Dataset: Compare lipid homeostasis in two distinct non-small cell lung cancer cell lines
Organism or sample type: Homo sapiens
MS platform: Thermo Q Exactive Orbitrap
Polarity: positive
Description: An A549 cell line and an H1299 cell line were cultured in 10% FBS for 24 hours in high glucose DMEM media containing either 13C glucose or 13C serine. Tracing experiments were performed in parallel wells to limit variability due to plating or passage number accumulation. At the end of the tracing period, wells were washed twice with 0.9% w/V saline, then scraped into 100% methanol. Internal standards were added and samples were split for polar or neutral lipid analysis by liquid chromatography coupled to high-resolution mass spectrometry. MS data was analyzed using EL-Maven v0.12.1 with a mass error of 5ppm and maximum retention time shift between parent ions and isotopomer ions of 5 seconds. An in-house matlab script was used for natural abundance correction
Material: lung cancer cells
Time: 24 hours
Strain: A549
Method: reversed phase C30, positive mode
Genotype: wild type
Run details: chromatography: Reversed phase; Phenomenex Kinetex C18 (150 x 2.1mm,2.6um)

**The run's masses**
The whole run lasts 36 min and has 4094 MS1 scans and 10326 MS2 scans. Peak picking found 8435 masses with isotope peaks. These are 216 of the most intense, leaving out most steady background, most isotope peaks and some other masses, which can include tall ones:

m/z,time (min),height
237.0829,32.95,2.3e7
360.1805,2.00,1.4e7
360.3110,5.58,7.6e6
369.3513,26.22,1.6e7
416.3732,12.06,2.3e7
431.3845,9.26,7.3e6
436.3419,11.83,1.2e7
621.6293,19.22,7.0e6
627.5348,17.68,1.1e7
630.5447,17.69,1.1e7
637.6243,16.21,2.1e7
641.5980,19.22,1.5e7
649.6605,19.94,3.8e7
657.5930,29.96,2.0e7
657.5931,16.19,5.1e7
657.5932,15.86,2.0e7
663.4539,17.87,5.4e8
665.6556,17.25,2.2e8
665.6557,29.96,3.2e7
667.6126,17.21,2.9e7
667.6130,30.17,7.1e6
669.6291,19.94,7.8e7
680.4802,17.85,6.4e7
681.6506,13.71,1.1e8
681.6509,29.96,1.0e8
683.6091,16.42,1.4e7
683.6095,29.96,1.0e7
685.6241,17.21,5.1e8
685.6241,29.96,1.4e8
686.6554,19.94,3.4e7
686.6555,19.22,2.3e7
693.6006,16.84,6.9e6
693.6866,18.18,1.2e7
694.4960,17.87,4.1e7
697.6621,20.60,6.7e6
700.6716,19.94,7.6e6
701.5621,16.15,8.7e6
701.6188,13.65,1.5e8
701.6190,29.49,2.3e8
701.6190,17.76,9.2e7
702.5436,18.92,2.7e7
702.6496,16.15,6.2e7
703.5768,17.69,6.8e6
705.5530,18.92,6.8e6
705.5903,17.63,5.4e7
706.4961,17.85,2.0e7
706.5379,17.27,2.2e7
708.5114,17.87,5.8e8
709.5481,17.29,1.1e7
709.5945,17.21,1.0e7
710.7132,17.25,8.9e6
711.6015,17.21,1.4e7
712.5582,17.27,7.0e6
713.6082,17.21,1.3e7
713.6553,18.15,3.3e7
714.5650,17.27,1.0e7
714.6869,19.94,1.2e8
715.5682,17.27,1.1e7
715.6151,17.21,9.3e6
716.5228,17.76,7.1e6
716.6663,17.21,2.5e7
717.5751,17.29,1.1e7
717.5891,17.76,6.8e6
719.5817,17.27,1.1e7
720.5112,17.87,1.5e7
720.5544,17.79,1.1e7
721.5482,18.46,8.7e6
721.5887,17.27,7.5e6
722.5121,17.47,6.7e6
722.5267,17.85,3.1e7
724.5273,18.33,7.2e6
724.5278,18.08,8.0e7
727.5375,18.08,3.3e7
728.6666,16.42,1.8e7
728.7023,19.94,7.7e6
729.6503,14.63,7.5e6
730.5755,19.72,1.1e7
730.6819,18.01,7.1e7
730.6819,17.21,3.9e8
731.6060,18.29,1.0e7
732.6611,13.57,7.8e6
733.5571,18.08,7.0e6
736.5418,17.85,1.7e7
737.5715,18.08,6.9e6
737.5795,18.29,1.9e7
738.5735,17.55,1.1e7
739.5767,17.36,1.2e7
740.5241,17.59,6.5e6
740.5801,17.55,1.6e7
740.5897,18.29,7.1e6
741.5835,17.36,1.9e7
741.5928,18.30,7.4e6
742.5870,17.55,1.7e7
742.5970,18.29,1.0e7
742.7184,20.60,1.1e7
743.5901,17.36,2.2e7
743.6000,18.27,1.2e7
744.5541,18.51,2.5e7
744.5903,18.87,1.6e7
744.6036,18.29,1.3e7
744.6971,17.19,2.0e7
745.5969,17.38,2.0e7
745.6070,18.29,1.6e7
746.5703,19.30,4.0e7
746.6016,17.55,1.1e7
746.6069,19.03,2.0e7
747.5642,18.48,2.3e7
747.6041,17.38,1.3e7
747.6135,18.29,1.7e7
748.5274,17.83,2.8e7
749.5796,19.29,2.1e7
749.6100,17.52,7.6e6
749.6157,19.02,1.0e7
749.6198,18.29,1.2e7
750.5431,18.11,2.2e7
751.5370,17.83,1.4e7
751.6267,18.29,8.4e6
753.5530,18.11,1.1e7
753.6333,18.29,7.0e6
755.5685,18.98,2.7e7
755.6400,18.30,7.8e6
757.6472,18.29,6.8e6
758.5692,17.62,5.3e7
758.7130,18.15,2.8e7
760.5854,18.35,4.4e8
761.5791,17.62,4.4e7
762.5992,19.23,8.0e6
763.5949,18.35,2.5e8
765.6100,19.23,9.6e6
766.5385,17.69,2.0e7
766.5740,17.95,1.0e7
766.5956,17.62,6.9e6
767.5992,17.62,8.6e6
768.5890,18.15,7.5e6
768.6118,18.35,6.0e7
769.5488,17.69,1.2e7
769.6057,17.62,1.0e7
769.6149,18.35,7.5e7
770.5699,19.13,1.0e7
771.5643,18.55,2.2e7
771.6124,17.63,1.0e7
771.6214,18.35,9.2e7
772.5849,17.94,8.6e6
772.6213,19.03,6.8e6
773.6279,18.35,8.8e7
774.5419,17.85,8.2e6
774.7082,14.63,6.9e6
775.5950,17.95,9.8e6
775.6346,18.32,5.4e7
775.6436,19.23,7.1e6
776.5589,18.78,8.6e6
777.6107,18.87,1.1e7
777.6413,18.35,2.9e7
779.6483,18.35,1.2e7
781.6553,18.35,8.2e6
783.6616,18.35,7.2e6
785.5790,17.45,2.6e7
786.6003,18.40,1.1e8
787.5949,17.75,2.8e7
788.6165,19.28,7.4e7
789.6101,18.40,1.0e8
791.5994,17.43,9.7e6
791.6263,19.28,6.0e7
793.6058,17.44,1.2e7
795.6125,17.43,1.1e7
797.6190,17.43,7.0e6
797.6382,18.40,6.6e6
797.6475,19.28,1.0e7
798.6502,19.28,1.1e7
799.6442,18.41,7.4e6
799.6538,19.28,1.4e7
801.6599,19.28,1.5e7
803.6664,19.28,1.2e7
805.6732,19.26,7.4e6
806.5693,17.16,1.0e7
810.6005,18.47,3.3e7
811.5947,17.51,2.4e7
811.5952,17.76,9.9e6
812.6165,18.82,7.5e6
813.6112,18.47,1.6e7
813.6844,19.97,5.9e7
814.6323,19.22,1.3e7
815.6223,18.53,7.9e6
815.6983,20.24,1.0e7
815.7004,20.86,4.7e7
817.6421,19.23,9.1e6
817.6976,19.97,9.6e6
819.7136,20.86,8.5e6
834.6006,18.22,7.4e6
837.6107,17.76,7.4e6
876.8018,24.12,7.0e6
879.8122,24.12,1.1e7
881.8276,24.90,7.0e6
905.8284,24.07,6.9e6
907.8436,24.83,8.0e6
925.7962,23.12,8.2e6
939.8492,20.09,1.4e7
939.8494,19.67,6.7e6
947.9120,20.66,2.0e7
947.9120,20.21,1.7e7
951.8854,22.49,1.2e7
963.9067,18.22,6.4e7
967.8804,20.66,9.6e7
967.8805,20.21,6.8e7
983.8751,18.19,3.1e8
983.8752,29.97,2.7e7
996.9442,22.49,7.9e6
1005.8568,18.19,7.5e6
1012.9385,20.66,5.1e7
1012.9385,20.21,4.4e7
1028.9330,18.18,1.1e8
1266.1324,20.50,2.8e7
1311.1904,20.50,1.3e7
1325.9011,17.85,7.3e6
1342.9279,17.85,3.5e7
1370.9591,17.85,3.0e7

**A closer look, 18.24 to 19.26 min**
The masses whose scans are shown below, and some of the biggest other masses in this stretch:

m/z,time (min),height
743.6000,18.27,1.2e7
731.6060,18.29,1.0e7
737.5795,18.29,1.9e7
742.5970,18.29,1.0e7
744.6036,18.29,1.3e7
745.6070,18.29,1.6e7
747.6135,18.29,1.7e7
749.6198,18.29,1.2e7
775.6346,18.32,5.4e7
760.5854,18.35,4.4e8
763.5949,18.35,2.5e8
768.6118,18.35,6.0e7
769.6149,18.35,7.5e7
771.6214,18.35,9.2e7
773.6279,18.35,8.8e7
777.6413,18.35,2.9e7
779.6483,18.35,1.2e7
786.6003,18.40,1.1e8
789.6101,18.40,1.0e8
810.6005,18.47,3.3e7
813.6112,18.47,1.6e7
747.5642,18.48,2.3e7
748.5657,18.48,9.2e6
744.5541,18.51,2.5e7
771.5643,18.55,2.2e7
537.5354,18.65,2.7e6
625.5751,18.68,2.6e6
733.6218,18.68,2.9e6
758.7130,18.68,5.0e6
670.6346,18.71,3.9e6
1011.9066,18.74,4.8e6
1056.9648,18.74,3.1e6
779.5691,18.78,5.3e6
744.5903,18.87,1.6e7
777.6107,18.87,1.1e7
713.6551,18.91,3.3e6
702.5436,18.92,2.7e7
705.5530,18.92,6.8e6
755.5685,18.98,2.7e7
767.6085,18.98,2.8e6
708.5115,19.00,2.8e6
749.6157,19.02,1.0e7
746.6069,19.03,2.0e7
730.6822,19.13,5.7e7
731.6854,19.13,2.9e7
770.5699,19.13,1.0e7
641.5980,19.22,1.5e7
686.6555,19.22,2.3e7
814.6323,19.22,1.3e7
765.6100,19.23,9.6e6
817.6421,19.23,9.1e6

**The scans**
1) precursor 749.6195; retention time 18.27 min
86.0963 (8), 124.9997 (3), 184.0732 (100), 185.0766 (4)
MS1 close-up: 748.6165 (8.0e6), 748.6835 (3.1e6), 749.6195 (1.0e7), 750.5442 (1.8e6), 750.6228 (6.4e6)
Likely the lipid SM 36:0;O3 (C41H85N2O7P, [M+H]+). This scan alone may not settle the call. (p = 0.75).
Annotated peaks: m/z 86.0963 C5H12N+ | m/z 184.0732 C5H15NO4P+

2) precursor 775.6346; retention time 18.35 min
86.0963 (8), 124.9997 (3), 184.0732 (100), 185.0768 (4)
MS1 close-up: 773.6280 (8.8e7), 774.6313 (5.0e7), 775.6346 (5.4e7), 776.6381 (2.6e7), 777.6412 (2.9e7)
Likely the lipid SM 38:1;O3 (C43H88N2O7P, [M]+). (p = 0.85).
Annotated peaks: m/z 86.0963 C5H12N+ | m/z 184.0732 C5H15NO4P+

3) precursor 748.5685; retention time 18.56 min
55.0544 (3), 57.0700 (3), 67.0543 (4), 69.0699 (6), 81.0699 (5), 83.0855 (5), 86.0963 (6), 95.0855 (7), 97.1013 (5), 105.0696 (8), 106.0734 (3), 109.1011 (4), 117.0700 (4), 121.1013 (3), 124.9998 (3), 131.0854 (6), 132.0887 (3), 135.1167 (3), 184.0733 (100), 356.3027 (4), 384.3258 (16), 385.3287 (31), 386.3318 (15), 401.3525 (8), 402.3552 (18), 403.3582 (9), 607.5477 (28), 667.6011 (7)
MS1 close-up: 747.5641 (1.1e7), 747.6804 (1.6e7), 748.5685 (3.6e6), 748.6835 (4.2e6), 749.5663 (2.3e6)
Fragments with one fitting formula: 131.0854 C10H11+, 105.0696 C8H9+, 95.0855 C7H11+, 86.0963 C5H12N+, 83.0855 C6H11+, 81.0699 C6H9+, 69.0699 C5H9+. The spectrum may be mixed.

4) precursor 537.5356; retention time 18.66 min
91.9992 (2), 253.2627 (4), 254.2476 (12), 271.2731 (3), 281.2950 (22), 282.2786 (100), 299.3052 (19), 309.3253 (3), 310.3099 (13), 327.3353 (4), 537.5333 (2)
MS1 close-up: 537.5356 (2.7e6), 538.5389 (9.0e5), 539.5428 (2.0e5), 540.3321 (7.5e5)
Tentatively N-[2-(hexadecanoylamino)ethyl]hexadecanamide, CCCCCCCCCCCCCCCC(=O)NCCNC(=O)CCCCCCCCCCCCCCC or a related isomer (C34H68N2O2, [M+H]+). (p = 0.57). Likely class: Fatty Acyls.
Annotated peaks: m/z 254.2476 C16H32NO+ | m/z 281.2950 C18H37N2+ | m/z 282.2786 C18H36NO+ | m/z 299.3052 C18H39N2O+ | m/z 310.3099 C20H40NO+ | m/z 537.5333 C34H69N2O2+ precursor

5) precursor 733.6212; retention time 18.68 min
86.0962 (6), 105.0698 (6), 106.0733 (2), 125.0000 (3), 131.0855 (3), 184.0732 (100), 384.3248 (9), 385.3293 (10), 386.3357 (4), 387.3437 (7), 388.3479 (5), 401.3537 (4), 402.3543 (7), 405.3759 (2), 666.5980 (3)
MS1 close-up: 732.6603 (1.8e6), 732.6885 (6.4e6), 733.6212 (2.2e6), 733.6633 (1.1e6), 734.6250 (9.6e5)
Likely formula C41H85N2O6P ([M+H]+, ion C41H86N2O6P+). (p = 0.86) The spectrum may be mixed.
Annotated peaks: m/z 86.0962 C5H12N+ | m/z 105.0698 C8H9+ | m/z 184.0732 C5H15NO4P+ | m/z 384.3248 C26H42NO+

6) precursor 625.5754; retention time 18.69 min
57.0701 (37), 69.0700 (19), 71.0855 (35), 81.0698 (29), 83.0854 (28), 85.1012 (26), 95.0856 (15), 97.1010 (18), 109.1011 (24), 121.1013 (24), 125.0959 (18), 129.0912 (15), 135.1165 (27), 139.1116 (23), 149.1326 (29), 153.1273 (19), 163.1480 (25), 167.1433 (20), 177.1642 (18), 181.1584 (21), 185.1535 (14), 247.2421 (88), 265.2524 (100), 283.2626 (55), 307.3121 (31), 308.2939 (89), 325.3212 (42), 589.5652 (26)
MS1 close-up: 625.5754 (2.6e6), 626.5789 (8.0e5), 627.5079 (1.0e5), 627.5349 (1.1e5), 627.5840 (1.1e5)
Tentative formulas, best first: C38H78N2O2P+ 0.19. Fragments with one fitting formula: 167.1433 C11H19O+, 163.1480 C12H19+, 149.1326 C11H17+, 135.1165 C10H15+, 129.0912 C7H13O2+, 121.1013 C9H13+, 109.1011 C8H13+, 97.1010 C7H13+, 95.0856 C7H11+, 85.1012 C6H13+, 83.0854 C6H11+, 81.0698 C6H9+, 71.0855 C5H11+, 69.0700 C5H9+, 57.0701 C4H9+.

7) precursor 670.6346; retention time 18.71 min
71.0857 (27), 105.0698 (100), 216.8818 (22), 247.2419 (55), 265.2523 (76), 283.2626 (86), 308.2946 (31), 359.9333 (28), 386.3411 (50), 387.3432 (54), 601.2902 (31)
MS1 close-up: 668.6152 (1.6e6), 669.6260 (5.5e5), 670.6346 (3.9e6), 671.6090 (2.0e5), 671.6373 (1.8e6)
Tentative formulas, best first: C41H84NO5+ 0.46. Fragments with one fitting formula: 105.0698 C8H9+, 71.0857 C5H11+.

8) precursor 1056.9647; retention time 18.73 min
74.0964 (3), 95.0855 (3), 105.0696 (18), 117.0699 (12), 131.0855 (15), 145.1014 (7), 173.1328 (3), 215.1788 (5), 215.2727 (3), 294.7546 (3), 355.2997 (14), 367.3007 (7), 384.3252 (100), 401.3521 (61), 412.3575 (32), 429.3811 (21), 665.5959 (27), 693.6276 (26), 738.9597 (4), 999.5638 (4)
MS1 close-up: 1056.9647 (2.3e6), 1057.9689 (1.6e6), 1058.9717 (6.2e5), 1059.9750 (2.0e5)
Fragments with one fitting formula: 145.1014 C11H13+, 131.0855 C10H11+, 117.0699 C9H9+, 105.0696 C8H9+.

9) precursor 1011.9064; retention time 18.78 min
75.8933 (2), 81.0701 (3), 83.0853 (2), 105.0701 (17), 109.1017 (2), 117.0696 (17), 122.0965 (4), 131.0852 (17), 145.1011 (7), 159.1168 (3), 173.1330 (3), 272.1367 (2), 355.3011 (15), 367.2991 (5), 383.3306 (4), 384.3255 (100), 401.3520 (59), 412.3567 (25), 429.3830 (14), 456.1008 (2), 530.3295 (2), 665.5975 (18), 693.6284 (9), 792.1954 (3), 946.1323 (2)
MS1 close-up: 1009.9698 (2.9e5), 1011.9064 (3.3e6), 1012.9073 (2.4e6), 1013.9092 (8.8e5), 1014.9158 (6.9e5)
Fragments with one fitting formula: 145.1011 C11H13+, 131.0852 C10H11+, 117.0696 C9H9+, 105.0701 C8H9+.

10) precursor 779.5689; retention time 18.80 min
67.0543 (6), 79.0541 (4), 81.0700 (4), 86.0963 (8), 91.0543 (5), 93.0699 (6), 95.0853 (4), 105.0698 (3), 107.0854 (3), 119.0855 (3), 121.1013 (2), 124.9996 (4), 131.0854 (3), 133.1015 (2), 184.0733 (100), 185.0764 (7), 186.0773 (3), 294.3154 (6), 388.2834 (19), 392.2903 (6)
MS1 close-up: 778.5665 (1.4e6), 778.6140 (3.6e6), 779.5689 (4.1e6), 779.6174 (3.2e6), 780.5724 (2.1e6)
Fragments with one fitting formula: 93.0699 C7H9+, 91.0543 C7H7+, 86.0963 C5H12N+, 67.0543 C5H7+.

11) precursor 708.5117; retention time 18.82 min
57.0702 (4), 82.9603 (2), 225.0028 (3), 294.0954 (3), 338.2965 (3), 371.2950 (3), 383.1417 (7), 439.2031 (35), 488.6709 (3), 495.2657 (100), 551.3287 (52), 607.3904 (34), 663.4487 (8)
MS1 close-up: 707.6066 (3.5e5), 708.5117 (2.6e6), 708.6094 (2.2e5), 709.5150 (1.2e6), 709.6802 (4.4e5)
Tentative formulas, best first: C37H76NO7P2+ 0.17.

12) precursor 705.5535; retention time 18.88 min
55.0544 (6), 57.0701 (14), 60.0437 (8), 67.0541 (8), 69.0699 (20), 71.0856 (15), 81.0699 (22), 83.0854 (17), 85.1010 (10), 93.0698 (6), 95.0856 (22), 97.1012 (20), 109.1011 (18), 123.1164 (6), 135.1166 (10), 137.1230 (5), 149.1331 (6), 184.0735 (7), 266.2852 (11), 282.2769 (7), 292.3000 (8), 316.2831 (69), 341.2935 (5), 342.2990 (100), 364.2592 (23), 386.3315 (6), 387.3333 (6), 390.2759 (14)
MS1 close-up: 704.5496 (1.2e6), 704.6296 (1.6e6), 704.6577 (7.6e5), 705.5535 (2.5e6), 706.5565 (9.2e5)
Tentative formulas, best first: C38H78N2O7P+ 0.50. Fragments with one fitting formula: 149.1331 C11H17+, 135.1166 C10H15+, 123.1164 C9H15+, 109.1011 C8H13+, 97.1012 C7H13+, 95.0856 C7H11+, 93.0698 C7H9+, 85.1010 C6H13+, 83.0854 C6H11+, 81.0699 C6H9+, 71.0856 C5H11+, 69.0699 C5H9+, 67.0541 C5H7+, 60.0437 C2H6NO+, 57.0701 C4H9+, 55.0544 C4H7+.

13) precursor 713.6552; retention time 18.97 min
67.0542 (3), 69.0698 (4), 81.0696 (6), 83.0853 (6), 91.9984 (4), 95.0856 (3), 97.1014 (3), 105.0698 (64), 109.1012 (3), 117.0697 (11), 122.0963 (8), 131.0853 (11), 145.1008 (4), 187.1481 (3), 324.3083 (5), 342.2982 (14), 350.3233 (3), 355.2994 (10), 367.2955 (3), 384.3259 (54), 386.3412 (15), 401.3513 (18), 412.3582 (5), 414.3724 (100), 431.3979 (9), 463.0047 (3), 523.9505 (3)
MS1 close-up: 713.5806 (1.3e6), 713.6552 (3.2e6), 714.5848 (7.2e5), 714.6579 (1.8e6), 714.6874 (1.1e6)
Tentative formulas, best first: C46H85N2O3+ 0.51. Top candidate: [M+H]+ of C46H84N2O3. Assuming C46H85N2O3+: peaks explained: 431.3979 C28H51N2O+, 414.3724 C28H48NO+, 412.3582 C28H46NO+, 401.3513 C26H45N2O+, 386.3412 C26H44NO+, 384.3259 C26H42NO+, 355.2994 C25H39O+, 342.2982 C20H40NO3+, 131.0853 C10H11+, 122.0963 C8H12N+, 117.0697 C9H9+, 105.0698 C8H9+, 83.0853 C6H11+, 81.0696 C6H9+, 69.0698 C5H9+.

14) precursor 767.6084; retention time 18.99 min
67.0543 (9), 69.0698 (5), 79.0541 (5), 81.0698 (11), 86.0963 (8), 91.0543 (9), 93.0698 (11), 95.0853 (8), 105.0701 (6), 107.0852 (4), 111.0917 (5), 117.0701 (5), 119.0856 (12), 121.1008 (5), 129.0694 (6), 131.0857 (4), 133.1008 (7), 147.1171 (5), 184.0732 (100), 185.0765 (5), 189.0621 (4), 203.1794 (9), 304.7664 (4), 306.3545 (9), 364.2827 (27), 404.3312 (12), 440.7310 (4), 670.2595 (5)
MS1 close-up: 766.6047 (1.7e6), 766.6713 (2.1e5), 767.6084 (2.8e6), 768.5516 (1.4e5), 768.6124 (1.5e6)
Fragments with one fitting formula: 147.1171 C11H15+, 133.1008 C10H13+, 129.0694 C10H9+, 119.0856 C9H11+, 111.0917 C6H11N2+, 105.0701 C8H9+, 95.0853 C7H11+, 93.0698 C7H9+, 91.0543 C7H7+, 86.0963 C5H12N+, 81.0698 C6H9+, 67.0543 C5H7+.

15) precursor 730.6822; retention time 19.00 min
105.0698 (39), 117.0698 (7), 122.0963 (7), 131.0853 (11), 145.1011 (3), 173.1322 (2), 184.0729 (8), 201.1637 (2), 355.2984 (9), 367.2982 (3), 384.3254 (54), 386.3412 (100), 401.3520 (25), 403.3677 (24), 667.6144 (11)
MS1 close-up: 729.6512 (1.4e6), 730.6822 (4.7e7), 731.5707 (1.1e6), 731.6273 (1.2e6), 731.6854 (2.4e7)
Tentative formulas, best first: C46H88N3O3+ 0.14; C44H93NO4P+ 0.12. Fragments with one fitting formula: 131.0853 C10H11+, 122.0963 C8H12N+, 117.0698 C9H9+, 105.0698 C8H9+.

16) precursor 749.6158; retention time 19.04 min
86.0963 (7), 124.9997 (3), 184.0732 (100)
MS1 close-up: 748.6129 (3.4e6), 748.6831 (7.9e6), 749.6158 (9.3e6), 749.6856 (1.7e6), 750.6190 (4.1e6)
Tentative formulas, best first: C41H86N2O7P+ 0.72. Assuming C41H86N2O7P+: assigned ions: 184.0732 C5H15NO4P+, 86.0963 C5H12N+.

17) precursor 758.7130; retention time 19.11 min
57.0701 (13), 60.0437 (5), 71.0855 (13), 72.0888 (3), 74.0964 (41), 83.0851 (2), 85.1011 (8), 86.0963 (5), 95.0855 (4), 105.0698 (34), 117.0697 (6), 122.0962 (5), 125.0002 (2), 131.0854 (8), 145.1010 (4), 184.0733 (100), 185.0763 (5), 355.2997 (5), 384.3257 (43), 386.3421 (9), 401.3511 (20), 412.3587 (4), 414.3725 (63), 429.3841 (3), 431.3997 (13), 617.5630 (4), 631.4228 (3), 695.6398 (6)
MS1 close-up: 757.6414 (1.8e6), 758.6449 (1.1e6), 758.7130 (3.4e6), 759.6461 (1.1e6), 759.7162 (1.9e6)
Tentative formulas, best first: C46H97NO4P+ 0.11. Fragments with one fitting formula: 131.0854 C10H11+, 117.0697 C9H9+, 105.0698 C8H9+, 86.0963 C5H12N+, 85.1011 C6H13+, 74.0964 C4H12N+, 71.0855 C5H11+, 60.0437 C2H6NO+, 57.0701 C4H9+.

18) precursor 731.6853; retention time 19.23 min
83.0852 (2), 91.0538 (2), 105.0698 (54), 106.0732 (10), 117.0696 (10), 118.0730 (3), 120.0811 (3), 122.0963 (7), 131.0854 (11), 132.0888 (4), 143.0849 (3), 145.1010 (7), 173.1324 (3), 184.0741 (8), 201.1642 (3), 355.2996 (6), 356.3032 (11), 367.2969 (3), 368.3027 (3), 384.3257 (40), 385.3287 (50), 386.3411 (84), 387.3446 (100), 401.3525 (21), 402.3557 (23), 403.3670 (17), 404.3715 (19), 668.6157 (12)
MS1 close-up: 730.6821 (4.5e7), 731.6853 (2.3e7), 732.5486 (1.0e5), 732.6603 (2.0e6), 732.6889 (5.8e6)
Tentative formulas, best first: C43H91N2O6+ 0.08. Fragments with one fitting formula: 145.1010 C11H13+, 131.0854 C10H11+, 122.0963 C8H12N+, 117.0696 C9H9+, 105.0698 C8H9+.

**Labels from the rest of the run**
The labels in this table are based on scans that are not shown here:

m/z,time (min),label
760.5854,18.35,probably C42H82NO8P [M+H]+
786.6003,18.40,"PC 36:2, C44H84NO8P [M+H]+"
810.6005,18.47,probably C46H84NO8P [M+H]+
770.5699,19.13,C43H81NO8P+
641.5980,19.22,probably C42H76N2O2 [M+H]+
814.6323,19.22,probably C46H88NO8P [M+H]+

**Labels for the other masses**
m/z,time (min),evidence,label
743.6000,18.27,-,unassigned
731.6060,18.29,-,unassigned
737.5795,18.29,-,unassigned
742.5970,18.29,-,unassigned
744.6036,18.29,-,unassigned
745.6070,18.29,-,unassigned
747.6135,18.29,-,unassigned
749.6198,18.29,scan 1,"likely SM 36:0;O3, C41H85N2O7P [M+H]+"
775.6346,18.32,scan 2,"likely SM 38:1;O3, C43H88N2O7P [M]+"
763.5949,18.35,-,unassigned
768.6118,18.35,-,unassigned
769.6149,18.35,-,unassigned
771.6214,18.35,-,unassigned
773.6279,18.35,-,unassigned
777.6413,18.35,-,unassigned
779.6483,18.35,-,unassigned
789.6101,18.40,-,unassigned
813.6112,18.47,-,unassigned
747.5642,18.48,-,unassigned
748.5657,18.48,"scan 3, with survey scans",probably an isotope peak of 747.5642
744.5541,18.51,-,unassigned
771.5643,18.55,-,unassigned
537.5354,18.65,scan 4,"tentatively N-[2-(hexadecanoylamino)ethyl]hexadecanamide or an isomer, C34H68N2O2 [M+H]+, usually a lab contaminant"
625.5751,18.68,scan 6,unassigned
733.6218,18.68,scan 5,probably C41H85N2O6P [M+H]+ (the spectrum may be mixed)
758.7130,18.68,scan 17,unassigned
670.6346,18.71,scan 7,unassigned
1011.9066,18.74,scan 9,unassigned
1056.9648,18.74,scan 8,unassigned
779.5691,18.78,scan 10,unassigned
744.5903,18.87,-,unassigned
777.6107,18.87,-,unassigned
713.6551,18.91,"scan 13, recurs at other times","unassigned (perhaps background, or a peak's tail)"
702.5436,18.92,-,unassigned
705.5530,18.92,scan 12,unassigned
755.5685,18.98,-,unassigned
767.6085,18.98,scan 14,unassigned
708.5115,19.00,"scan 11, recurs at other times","unassigned (perhaps background, or a peak's tail)"
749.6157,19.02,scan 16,unassigned
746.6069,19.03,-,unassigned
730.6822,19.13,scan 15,unassigned
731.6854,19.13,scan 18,unassigned
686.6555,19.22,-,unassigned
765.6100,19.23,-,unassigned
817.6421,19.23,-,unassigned